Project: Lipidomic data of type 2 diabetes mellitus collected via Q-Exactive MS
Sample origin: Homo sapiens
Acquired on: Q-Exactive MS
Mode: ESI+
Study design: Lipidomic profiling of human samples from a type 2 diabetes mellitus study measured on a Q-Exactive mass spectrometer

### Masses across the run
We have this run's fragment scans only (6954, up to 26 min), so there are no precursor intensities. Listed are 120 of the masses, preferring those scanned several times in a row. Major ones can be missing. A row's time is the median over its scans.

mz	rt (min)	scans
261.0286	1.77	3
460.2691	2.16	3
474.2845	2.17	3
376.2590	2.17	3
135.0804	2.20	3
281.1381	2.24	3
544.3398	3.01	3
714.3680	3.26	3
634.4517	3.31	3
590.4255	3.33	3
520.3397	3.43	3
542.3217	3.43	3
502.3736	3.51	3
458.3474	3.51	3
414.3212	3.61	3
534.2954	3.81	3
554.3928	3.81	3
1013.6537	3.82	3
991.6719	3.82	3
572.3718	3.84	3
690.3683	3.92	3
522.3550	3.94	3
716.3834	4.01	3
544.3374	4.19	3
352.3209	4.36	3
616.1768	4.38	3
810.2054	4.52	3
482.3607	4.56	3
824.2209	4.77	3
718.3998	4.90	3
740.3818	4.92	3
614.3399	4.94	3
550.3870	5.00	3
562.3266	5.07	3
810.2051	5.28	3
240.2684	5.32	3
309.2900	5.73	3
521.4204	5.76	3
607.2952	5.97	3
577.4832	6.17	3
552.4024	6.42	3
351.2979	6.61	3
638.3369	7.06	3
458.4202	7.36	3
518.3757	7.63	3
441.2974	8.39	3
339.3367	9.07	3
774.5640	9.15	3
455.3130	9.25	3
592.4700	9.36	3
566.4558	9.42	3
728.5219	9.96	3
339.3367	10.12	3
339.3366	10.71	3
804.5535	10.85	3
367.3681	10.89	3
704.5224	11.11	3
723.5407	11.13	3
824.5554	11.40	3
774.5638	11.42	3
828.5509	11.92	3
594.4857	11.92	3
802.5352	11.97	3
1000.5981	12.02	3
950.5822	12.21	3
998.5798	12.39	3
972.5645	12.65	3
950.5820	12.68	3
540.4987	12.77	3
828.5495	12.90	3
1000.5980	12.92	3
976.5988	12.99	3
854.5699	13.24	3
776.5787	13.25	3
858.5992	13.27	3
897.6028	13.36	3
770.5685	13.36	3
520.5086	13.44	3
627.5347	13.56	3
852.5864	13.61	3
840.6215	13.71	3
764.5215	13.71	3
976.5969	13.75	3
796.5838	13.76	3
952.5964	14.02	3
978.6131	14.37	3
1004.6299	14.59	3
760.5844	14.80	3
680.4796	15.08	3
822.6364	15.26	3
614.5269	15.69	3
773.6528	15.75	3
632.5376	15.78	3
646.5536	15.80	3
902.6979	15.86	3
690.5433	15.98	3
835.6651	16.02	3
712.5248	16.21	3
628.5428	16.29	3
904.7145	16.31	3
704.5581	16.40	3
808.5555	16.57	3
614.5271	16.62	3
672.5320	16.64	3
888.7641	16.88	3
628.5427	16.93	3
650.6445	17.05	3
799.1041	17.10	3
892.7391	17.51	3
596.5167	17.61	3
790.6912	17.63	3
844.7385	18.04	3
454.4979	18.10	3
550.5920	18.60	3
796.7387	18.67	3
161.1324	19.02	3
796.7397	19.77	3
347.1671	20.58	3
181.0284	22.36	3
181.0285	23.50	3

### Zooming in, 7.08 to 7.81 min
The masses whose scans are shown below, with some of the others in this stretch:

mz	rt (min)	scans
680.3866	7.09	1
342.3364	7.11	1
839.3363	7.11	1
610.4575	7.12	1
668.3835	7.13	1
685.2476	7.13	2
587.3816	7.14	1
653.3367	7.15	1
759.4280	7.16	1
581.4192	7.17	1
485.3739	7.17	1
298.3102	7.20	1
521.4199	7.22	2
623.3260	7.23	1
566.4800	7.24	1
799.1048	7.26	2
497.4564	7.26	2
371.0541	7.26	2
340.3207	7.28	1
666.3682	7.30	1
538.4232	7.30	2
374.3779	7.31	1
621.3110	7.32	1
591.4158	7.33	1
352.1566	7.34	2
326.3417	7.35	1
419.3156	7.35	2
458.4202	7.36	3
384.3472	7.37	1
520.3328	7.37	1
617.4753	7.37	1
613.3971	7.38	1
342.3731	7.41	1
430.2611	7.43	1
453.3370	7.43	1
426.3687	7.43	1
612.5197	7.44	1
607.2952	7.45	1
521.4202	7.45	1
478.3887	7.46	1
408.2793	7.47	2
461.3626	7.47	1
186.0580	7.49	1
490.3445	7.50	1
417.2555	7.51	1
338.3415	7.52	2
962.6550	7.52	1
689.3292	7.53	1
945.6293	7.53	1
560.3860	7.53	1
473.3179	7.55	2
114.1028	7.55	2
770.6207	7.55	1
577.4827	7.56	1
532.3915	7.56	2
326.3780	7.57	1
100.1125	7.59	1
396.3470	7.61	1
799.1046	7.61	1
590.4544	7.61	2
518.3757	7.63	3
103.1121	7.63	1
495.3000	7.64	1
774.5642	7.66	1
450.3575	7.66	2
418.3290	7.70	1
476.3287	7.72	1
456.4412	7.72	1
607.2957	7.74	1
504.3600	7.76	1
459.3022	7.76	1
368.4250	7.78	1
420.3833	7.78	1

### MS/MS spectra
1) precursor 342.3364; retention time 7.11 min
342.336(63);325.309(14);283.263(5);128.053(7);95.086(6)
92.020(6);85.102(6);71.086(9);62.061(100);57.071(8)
NAE 19:0, C21H43NO2, [M+H]+; N-acylethanolamine by its class-specific fragments. Branching and the place of the chain on the backbone are not determined.
Assigned peaks:
57.071: C4H9+
62.061: C2H8NO+
71.086: C5H11+
85.102: C6H13+
95.086: C7H11+
283.263: C18H35O2+
342.336: C21H44NO2+ precursor

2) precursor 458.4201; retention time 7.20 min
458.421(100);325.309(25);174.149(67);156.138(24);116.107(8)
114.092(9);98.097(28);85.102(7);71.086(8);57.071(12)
Composition C27H56NO4+; not identified further. Likely class: Fatty Acyls.
Assigned peaks:
57.071: C4H9+
71.086: C5H11+
85.102: C6H13+
98.097: C6H12N+
114.092: C6H12NO+
116.107: C6H14NO+
156.138: C9H18NO+
174.149: C9H20NO2+
458.421: C27H56NO4+ precursor

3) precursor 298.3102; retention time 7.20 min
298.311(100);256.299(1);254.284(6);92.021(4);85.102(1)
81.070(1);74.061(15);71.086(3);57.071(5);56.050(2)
Composition C19H40NO+; not identified further.
Assigned peaks:
56.050: C3H6N+
57.071: C4H9+
71.086: C5H11+
74.061: C3H8NO+
81.070: C6H9+
85.102: C6H13+
298.311: C19H40NO+ precursor

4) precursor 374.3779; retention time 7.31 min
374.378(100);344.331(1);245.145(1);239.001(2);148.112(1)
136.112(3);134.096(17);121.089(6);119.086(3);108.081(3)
Composition C26H48N+; not identified further.
Assigned peaks:
108.081: C7H10N+
119.086: C9H11+
121.089: C8H11N+•
134.096: C9H12N+
136.112: C9H14N+
148.112: C10H14N+
344.331: C24H42N+
374.378: C26H48N+ precursor

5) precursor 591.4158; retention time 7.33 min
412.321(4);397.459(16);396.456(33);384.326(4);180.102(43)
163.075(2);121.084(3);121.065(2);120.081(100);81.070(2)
Ion C37H55N2O4+, likely [M+H]+ of C37H54N2O4; structure open.
Ranked candidates for C37H54N2O4 [M+H]+:
CCCCCCCCC=CCCCCCCCC(=O)NC(Cc1ccccc1)C(=O)NC(Cc1ccccc1)C(=O)OC (in silico) (0.17)
other (0.83)
Assigned peaks:
120.081: C8H10N+
180.102: C10H14NO2+
412.321: C27H42NO2+

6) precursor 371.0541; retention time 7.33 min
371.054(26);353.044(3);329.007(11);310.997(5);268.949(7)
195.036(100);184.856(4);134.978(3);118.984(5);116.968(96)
Reads as metal adduct ion.

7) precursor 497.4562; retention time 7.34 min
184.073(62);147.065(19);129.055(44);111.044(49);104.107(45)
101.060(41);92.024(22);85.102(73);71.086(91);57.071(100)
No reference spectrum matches. Formula: undetermined. By mass alone: 129.055 C6H9O3+, 111.044 C6H7O2+, 104.107 C5H14NO+, 101.060 C5H9O2+, 85.102 C6H13+, 71.086 C5H11+. Commonly read as 104.107 (choline), though other structures fit.

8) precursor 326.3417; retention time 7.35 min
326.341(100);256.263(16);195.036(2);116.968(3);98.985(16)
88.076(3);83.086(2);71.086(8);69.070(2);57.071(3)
Composition C21H44NO+; not identified further. A better scan would help confirm this.

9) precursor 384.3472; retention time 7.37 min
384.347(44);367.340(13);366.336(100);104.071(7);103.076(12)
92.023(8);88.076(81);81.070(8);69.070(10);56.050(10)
Ion C23H46NO3+, likely [M+H]+ of C23H45NO3; structure open.

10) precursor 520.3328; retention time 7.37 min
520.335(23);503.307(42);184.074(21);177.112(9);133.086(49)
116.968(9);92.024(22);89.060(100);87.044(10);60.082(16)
[M+NH4]+ of C22H46O12, probably undecaethylene glycol, OCCOCCOCCOCCOCCOCCOCCOCCOCCOCCOCCO. Likely class: Organooxygen compounds.
Ranked candidates for C22H46O12 [M+NH4]+:
undecaethylene glycol, OCCOCCOCCOCCOCCOCCOCCOCCOCCOCCOCCO (0.82)
other (0.18)
Assigned peaks:
87.044: C4H7O2+
89.060: C4H9O2+ (*CCOCCO)
133.086: C6H13O3+ (*CCOCCOCCO)
177.112: C8H17O4+ (*CCOCCOCCOCCO)
503.307: C22H47O12+
520.335: C22H50NO12+ precursor

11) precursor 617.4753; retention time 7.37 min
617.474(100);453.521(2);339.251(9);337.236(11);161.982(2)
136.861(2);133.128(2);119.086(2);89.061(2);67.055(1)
Ion formula probably C36H66NaO6+.
Assigned peaks:
67.055: C5H7+
119.086: C9H11+
337.236: C18H34NaO4+
339.251: C18H36NaO4+
617.474: C36H66NaO6+ precursor

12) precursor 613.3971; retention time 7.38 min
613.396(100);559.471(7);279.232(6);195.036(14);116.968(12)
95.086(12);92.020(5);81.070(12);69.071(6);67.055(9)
Comes out with scan 5, and together they fit one molecule, C37H54N2O4, as [M+H]+ there and [M+Na]+ here. So this ion is probably C37H54N2NaO4+.
Assigned peaks:
67.055: C5H7+
69.071: C5H9+
81.070: C6H9+
95.086: C7H11+
279.232: C18H31O2+
613.396: C37H54N2NaO4+ precursor

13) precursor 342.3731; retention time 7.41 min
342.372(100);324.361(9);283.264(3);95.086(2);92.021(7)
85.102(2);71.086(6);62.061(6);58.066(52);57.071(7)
Ion C22H48NO+, likely [M+H]+ of C22H47NO; structure open. Likely class: Organonitrogen compounds.
Assigned peaks:
57.071: C4H9+
58.066: C3H8N+
62.061: C2H8NO+
71.086: C5H11+
85.102: C6H13+
95.086: C7H11+
342.372: C22H48NO+ precursor

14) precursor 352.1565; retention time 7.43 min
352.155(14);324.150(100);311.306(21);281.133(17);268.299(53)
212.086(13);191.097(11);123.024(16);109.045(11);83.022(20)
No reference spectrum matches. Formula: undetermined.

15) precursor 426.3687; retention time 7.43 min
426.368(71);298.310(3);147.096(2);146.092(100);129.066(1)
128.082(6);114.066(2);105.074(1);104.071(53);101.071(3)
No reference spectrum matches. Formula: undetermined. By mass alone: 128.082 C5H10N3O+, 104.071 C4H10NO2+.

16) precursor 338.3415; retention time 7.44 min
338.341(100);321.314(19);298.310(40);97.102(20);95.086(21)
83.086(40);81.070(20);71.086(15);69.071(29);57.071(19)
Tentatively the lipid FA 22:1 amide (C22H43NO, [M+H]+).
Assigned peaks:
57.071: C4H9+
69.071: C5H9+
71.086: C5H11+
81.070: C6H9+
83.086: C6H11+
95.086: C7H11+
97.102: C7H13+
338.341: C22H44NO+ precursor

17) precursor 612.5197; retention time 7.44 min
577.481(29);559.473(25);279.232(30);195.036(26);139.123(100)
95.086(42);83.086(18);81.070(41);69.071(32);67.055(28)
Ion formula probably C36H70NO6+.
Assigned peaks:
67.055: C5H7+
69.071: C5H9+
81.070: C6H9+
83.086: C6H11+
95.086: C7H11+
279.232: C18H31O2+
559.473: C36H63O4+

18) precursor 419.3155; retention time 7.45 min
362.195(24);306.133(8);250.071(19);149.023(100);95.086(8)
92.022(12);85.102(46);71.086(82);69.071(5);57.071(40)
Ion C26H43O4+, likely [M+H]+ of C26H42O4; structure open.
Assigned peaks:
57.071: C4H9+
69.071: C5H9+
71.086: C5H11+
85.102: C6H13+
95.086: C7H11+
149.023: C8H5O3+

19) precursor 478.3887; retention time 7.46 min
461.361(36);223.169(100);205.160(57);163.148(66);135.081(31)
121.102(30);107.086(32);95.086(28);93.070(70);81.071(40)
Ion formula probably C29H52NO4+.
Assigned peaks:
81.071: C6H9+
93.070: C7H9+
95.086: C7H11+
107.086: C8H11+
121.102: C9H13+
135.081: C9H11O+
163.148: C12H19+
205.160: C14H21O+

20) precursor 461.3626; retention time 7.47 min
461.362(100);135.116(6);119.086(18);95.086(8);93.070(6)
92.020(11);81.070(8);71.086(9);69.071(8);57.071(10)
Ion formula probably C29H49O4+.
Ranked candidates for C29H48O4 [M+H]+:
CC(=O)OC1C(O)CCC2(C)C3CCC4(C)C(C(C)CCCC(C)C)CCC4C3CC3OC312 (0.14)
CC(C)CCCC(C)C1CCC2C3C(OCC(=O)O)C=C4CC(O)CCC4(C)C3CCC12C (0.12)
CC(=O)OC1CCC2(C)C3CCC4(C)C(C(C)CCCC(C)C)CCC4C3CC3OC32C1O (0.09)
CC(=O)OC1C(=O)C2(C)C(CCC3C4CCC(C(C)CCCC(C)C)C4(C)CCC32)CC1O (0.09)
CC(=O)OC1CCC2(C)C3CCC4(C)C(C(C)CCCC(C)C)CCC4C3CC(=O)C2(O)C1 (0.07)
other (0.49)
Assigned peaks:
57.071: C4H9+
69.071: C5H9+
71.086: C5H11+
81.070: C6H9+
93.070: C7H9+
95.086: C7H11+
119.086: C9H11+
135.116: C10H15+
461.362: C29H49O4+ precursor

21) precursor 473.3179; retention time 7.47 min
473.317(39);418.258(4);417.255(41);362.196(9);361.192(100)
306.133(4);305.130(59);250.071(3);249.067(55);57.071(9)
Ion C29H46O3P+, likely [M+H]+ of C29H45O3P; structure open.

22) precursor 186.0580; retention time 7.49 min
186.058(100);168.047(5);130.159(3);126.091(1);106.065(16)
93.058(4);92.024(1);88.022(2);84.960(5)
Ion formula probably C8H12NO2S+.
Assigned peaks:
88.022: C3H6NS+
93.058: C6H7N+•
106.065: C7H8N+
168.047: C8H10NOS+
186.058: C8H12NO2S+ precursor

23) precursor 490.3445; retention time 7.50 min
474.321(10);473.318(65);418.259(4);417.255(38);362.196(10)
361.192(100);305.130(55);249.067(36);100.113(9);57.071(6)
Appears at about the same time as scan 21, and together they fit one molecule, C29H45O3P, as [M+H]+ there and [M+NH4]+ here. So this ion is probably C29H49NO3P+.

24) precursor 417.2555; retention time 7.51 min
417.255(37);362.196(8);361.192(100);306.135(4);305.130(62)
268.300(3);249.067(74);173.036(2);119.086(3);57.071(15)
Ion C25H38O3P+, likely [M+H]+ of C25H37O3P; structure open.

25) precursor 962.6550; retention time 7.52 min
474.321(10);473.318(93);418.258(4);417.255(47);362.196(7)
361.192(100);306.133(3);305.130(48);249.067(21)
Comes out with scan 21, and together they fit one molecule, C29H45O3P, as [M+H]+ there and [2M+NH4]+ here. So this ion is probably C58H94NO6P2+.
Assigned peaks:
361.192: C14H35O6P2+
417.255: C18H43O6P2+
473.318: C22H51O6P2+

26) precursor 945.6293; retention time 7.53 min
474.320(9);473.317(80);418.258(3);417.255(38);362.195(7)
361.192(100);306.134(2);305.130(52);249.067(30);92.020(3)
Elutes with scan 21, and together they fit one molecule, C29H45O3P, as [M+H]+ there and [2M+H]+ here. The ion is then C58H91O6P2+.
Assigned peaks:
249.067: C13H14O3P+
361.192: C14H35O6P2+
417.255: C18H43O6P2+
473.317: C22H51O6P2+

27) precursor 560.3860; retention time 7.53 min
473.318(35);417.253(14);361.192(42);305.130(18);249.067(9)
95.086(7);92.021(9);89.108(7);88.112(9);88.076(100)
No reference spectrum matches. Formula: undetermined. By mass alone: 95.086 C7H11+, 89.108 C4H13N2+, 88.112 C5H14N+, 88.076 C4H10NO+.

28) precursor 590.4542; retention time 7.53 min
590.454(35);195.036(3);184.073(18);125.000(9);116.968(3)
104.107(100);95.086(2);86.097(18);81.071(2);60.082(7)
Ion C32H65NO6P+, likely [M+H]+ of C32H64NO6P; structure open.
Assigned peaks:
60.082: C3H10N+
86.097: C5H12N+
104.107: C5H14NO+
125.000: C2H6O4P+
184.073: C5H15NO4P+
590.454: C32H65NO6P+ precursor

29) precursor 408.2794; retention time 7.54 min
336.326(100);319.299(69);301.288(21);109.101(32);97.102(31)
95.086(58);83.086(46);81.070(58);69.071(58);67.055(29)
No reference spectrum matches. Formula: undetermined. By mass alone: 109.101 C8H13+, 97.102 C7H13+, 95.086 C7H11+, 83.086 C6H11+, 81.070 C6H9+, 69.071 C5H9+, 67.055 C5H7+.

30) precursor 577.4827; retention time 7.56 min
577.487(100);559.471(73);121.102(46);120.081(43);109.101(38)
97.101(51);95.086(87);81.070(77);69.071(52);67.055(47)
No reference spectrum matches. Formula: undetermined. By mass alone: 121.102 C9H13+, 120.081 C8H10N+, 109.101 C8H13+, 97.101 C7H13+, 95.086 C7H11+, 81.070 C6H9+, 67.055 C5H7+. Commonly read as 120.081 (phenylalanine immonium), though other structures fit.

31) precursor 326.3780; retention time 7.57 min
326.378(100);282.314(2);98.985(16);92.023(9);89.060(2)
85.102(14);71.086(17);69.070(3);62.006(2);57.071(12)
Composition C22H48N+; not identified further.
Assigned peaks:
57.071: C4H9+
69.070: C5H9+
71.086: C5H11+
85.102: C6H13+
326.378: C22H48N+ precursor

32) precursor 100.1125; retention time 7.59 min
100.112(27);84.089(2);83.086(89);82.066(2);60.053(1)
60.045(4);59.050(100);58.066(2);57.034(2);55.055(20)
Composition C6H14N+; not identified further.
Assigned peaks:
55.055: C4H7+
83.086: C6H11+
100.112: C6H14N+ precursor

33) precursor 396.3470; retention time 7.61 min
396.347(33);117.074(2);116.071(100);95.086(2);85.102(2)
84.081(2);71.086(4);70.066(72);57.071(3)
Ion C24H46NO3+, likely [M+H]+ of C24H45NO3; structure open. Likely class: Carboxylic acids and derivatives.
Ranked candidates for C24H45NO3 [M+H]+:
1-nonadecanoylpyrrolidine-2-carboxylic acid, CCCCCCCCCCCCCCCCCCC(=O)N1CCCC1C(=O)O (in silico) (0.21)
other (0.79)
Assigned peaks:
70.066: C4H8N+
116.071: C5H10NO2+
396.347: C24H46NO3+ precursor

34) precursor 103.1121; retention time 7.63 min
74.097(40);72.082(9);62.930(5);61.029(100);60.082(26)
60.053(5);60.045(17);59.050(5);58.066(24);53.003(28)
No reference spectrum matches. Formula: undetermined. By mass alone: 74.097 C4H12N+, 59.050 C3H7O+.

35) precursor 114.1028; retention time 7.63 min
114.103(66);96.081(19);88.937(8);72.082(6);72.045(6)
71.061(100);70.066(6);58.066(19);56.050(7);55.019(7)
Ion C5H12N3+, likely [M+H]+ of C5H11N3; structure open.
Assigned peaks:
56.050: C3H6N+
58.066: C3H8N+
70.066: C4H8N+
71.061: C3H7N2+
72.082: C4H10N+
114.103: C5H12N3+ precursor

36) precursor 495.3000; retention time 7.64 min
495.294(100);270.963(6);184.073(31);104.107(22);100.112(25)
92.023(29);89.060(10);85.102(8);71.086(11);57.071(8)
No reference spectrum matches. Formula: undetermined. By mass alone: 104.107 C5H14NO+, 100.112 C6H14N+, 89.060 C4H9O2+, 85.102 C6H13+, 71.086 C5H11+, 57.071 C4H9+. Commonly read as 104.107 (choline), 89.060 (polyethylene glycol unit), though other structures fit.

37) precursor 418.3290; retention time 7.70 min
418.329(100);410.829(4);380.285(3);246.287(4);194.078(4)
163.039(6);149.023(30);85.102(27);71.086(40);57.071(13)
Ion C24H45NNaO3+, likely [M+Na]+ of C24H45NO3; structure open. This ion alone may not settle the call.
Assigned peaks:
57.071: C4H9+
71.086: C5H11+
85.102: C6H13+
418.329: C24H45NNaO3+ precursor

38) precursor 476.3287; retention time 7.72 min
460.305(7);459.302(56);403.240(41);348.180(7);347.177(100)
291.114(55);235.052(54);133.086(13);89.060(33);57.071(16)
Ion formula probably C28H47NO3P+.

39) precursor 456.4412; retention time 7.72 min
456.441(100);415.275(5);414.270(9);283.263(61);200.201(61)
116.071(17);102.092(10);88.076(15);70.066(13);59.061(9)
Ion formula probably C28H58NO3+.
Assigned peaks:
200.201: C12H26NO+
283.263: C18H35O2+
456.441: C28H58NO3+ precursor

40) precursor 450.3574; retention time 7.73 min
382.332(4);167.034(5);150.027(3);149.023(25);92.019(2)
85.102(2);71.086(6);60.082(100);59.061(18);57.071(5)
Ion formula probably C27H48NO4+. This ion alone may not settle the call.
Assigned peaks:
57.071: C4H9+
71.086: C5H11+
149.023: C8H5O3+
167.034: C8H7O4+
382.332: C23H44NO3+

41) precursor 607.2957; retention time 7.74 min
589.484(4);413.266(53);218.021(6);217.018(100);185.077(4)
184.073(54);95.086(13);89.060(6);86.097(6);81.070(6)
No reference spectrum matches. Formula: undetermined. By mass alone: 95.086 C7H11+, 89.060 C4H9O2+, 86.097 C5H12N+, 81.070 C6H9+.

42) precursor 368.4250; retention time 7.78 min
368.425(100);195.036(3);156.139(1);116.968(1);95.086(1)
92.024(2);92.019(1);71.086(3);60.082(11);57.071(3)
Composition C25H54N+; not identified further. Likely class: Organonitrogen compounds.
Assigned peaks:
57.071: C4H9+
60.082: C3H10N+
71.086: C5H11+
368.425: C25H54N+ precursor

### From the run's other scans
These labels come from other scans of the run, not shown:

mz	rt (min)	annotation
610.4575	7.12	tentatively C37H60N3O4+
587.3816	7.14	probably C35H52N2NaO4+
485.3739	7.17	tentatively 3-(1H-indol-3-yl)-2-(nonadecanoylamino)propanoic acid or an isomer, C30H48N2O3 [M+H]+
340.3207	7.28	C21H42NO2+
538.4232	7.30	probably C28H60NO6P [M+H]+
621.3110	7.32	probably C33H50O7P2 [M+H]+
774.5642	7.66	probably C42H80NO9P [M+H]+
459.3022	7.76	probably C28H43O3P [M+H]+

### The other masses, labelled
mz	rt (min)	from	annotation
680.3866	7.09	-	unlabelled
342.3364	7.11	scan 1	NAE 19:0, C21H43NO2 [M+H]+
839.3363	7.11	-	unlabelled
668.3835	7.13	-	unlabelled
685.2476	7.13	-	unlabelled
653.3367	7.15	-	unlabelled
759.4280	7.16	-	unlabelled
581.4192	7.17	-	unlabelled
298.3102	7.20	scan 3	C19H40NO+
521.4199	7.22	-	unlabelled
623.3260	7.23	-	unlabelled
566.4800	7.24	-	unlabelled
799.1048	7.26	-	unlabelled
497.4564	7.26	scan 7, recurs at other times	unlabelled (perhaps background, or a peak's tail)
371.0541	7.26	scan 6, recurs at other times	probably a metal adduct ion (perhaps background, or a peak's tail)
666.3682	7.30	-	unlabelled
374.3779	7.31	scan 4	C26H48N+
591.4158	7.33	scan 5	probably C37H54N2O4 [M+H]+
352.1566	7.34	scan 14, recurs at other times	unlabelled (perhaps background, or a peak's tail)
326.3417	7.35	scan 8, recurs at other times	probably C21H44NO+ (perhaps background, or a peak's tail)
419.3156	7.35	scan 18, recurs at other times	probably C26H42O4 [M+H]+ (perhaps background, or a peak's tail)
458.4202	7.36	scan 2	C27H56NO4+
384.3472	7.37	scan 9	probably C23H45NO3 [M+H]+
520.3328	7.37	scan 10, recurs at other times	likely undecaethylene glycol, C22H46O12 [M+NH4]+, usually a lab contaminant (perhaps background, or a peak's tail)
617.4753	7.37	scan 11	tentatively C36H66NaO6+
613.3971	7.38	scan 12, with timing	probably [M+Na]+ of the molecule that gives 591.4158 (C37H54N2O4)
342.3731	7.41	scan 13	probably C22H47NO [M+H]+
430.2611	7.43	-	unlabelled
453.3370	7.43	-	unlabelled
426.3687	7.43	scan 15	unlabelled
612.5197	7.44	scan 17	tentatively C36H70NO6+
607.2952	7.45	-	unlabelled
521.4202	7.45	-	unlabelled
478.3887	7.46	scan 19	tentatively C29H52NO4+
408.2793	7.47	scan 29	unlabelled
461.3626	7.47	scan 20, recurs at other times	tentatively C29H49O4+ (perhaps background, or a peak's tail)
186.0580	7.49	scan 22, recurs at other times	tentatively C8H12NO2S+ (perhaps background, or a peak's tail)
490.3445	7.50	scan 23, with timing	probably [M+NH4]+ of the molecule that gives 473.3179 (C29H45O3P)
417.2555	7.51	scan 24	probably C25H37O3P [M+H]+
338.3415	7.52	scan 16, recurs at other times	tentatively FA 22:1 amide, C22H43NO [M+H]+, usually a lab contaminant (perhaps background, or a peak's tail)
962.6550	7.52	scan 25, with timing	probably [2M+NH4]+ of the molecule that gives 473.3179 (C29H45O3P)
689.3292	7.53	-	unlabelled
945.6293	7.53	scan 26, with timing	probably [2M+H]+ of the molecule that gives 473.3179 (C29H45O3P)
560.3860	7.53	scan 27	unlabelled
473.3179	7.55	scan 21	probably C29H45O3P [M+H]+
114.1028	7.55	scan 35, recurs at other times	probably C5H11N3 [M+H]+ (perhaps background, or a peak's tail)
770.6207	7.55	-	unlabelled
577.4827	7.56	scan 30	unlabelled
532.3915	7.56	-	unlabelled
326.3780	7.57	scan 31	C22H48N+
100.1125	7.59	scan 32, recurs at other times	C6H14N+ (perhaps background, or a peak's tail)
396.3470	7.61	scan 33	probably C24H45NO3 [M+H]+
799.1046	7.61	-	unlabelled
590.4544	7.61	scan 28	probably C32H64NO6P [M+H]+
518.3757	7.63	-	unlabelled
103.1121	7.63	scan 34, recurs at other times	unlabelled (perhaps background, or a peak's tail)
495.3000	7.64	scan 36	unlabelled
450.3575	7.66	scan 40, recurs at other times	tentatively C27H48NO4+ (perhaps background, or a peak's tail)
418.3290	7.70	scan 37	probably C24H45NO3 [M+Na]+
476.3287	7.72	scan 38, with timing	probably [M+NH4]+ of the molecule that gives 459.3022 (C28H43O3P)
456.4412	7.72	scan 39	tentatively C28H58NO3+
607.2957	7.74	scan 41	unlabelled
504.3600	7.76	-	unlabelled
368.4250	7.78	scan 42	C25H54N+
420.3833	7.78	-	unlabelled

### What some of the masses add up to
- At 7.33 min, 2 masses probably come from one molecule, C37H54N2O4: 591.4158 [M+H]+ and 613.3971 [M+Na]+.
- At 7.55 min, 4 masses probably come from one molecule, C29H45O3P: 473.3179 [M+H]+, 490.3445 [M+NH4]+, 945.6293 [2M+H]+ and 962.6550 [2M+NH4]+.
- At 7.76 min, 2 masses probably come from one molecule, C28H43O3P: 459.3022 [M+H]+ and 476.3287 [M+NH4]+.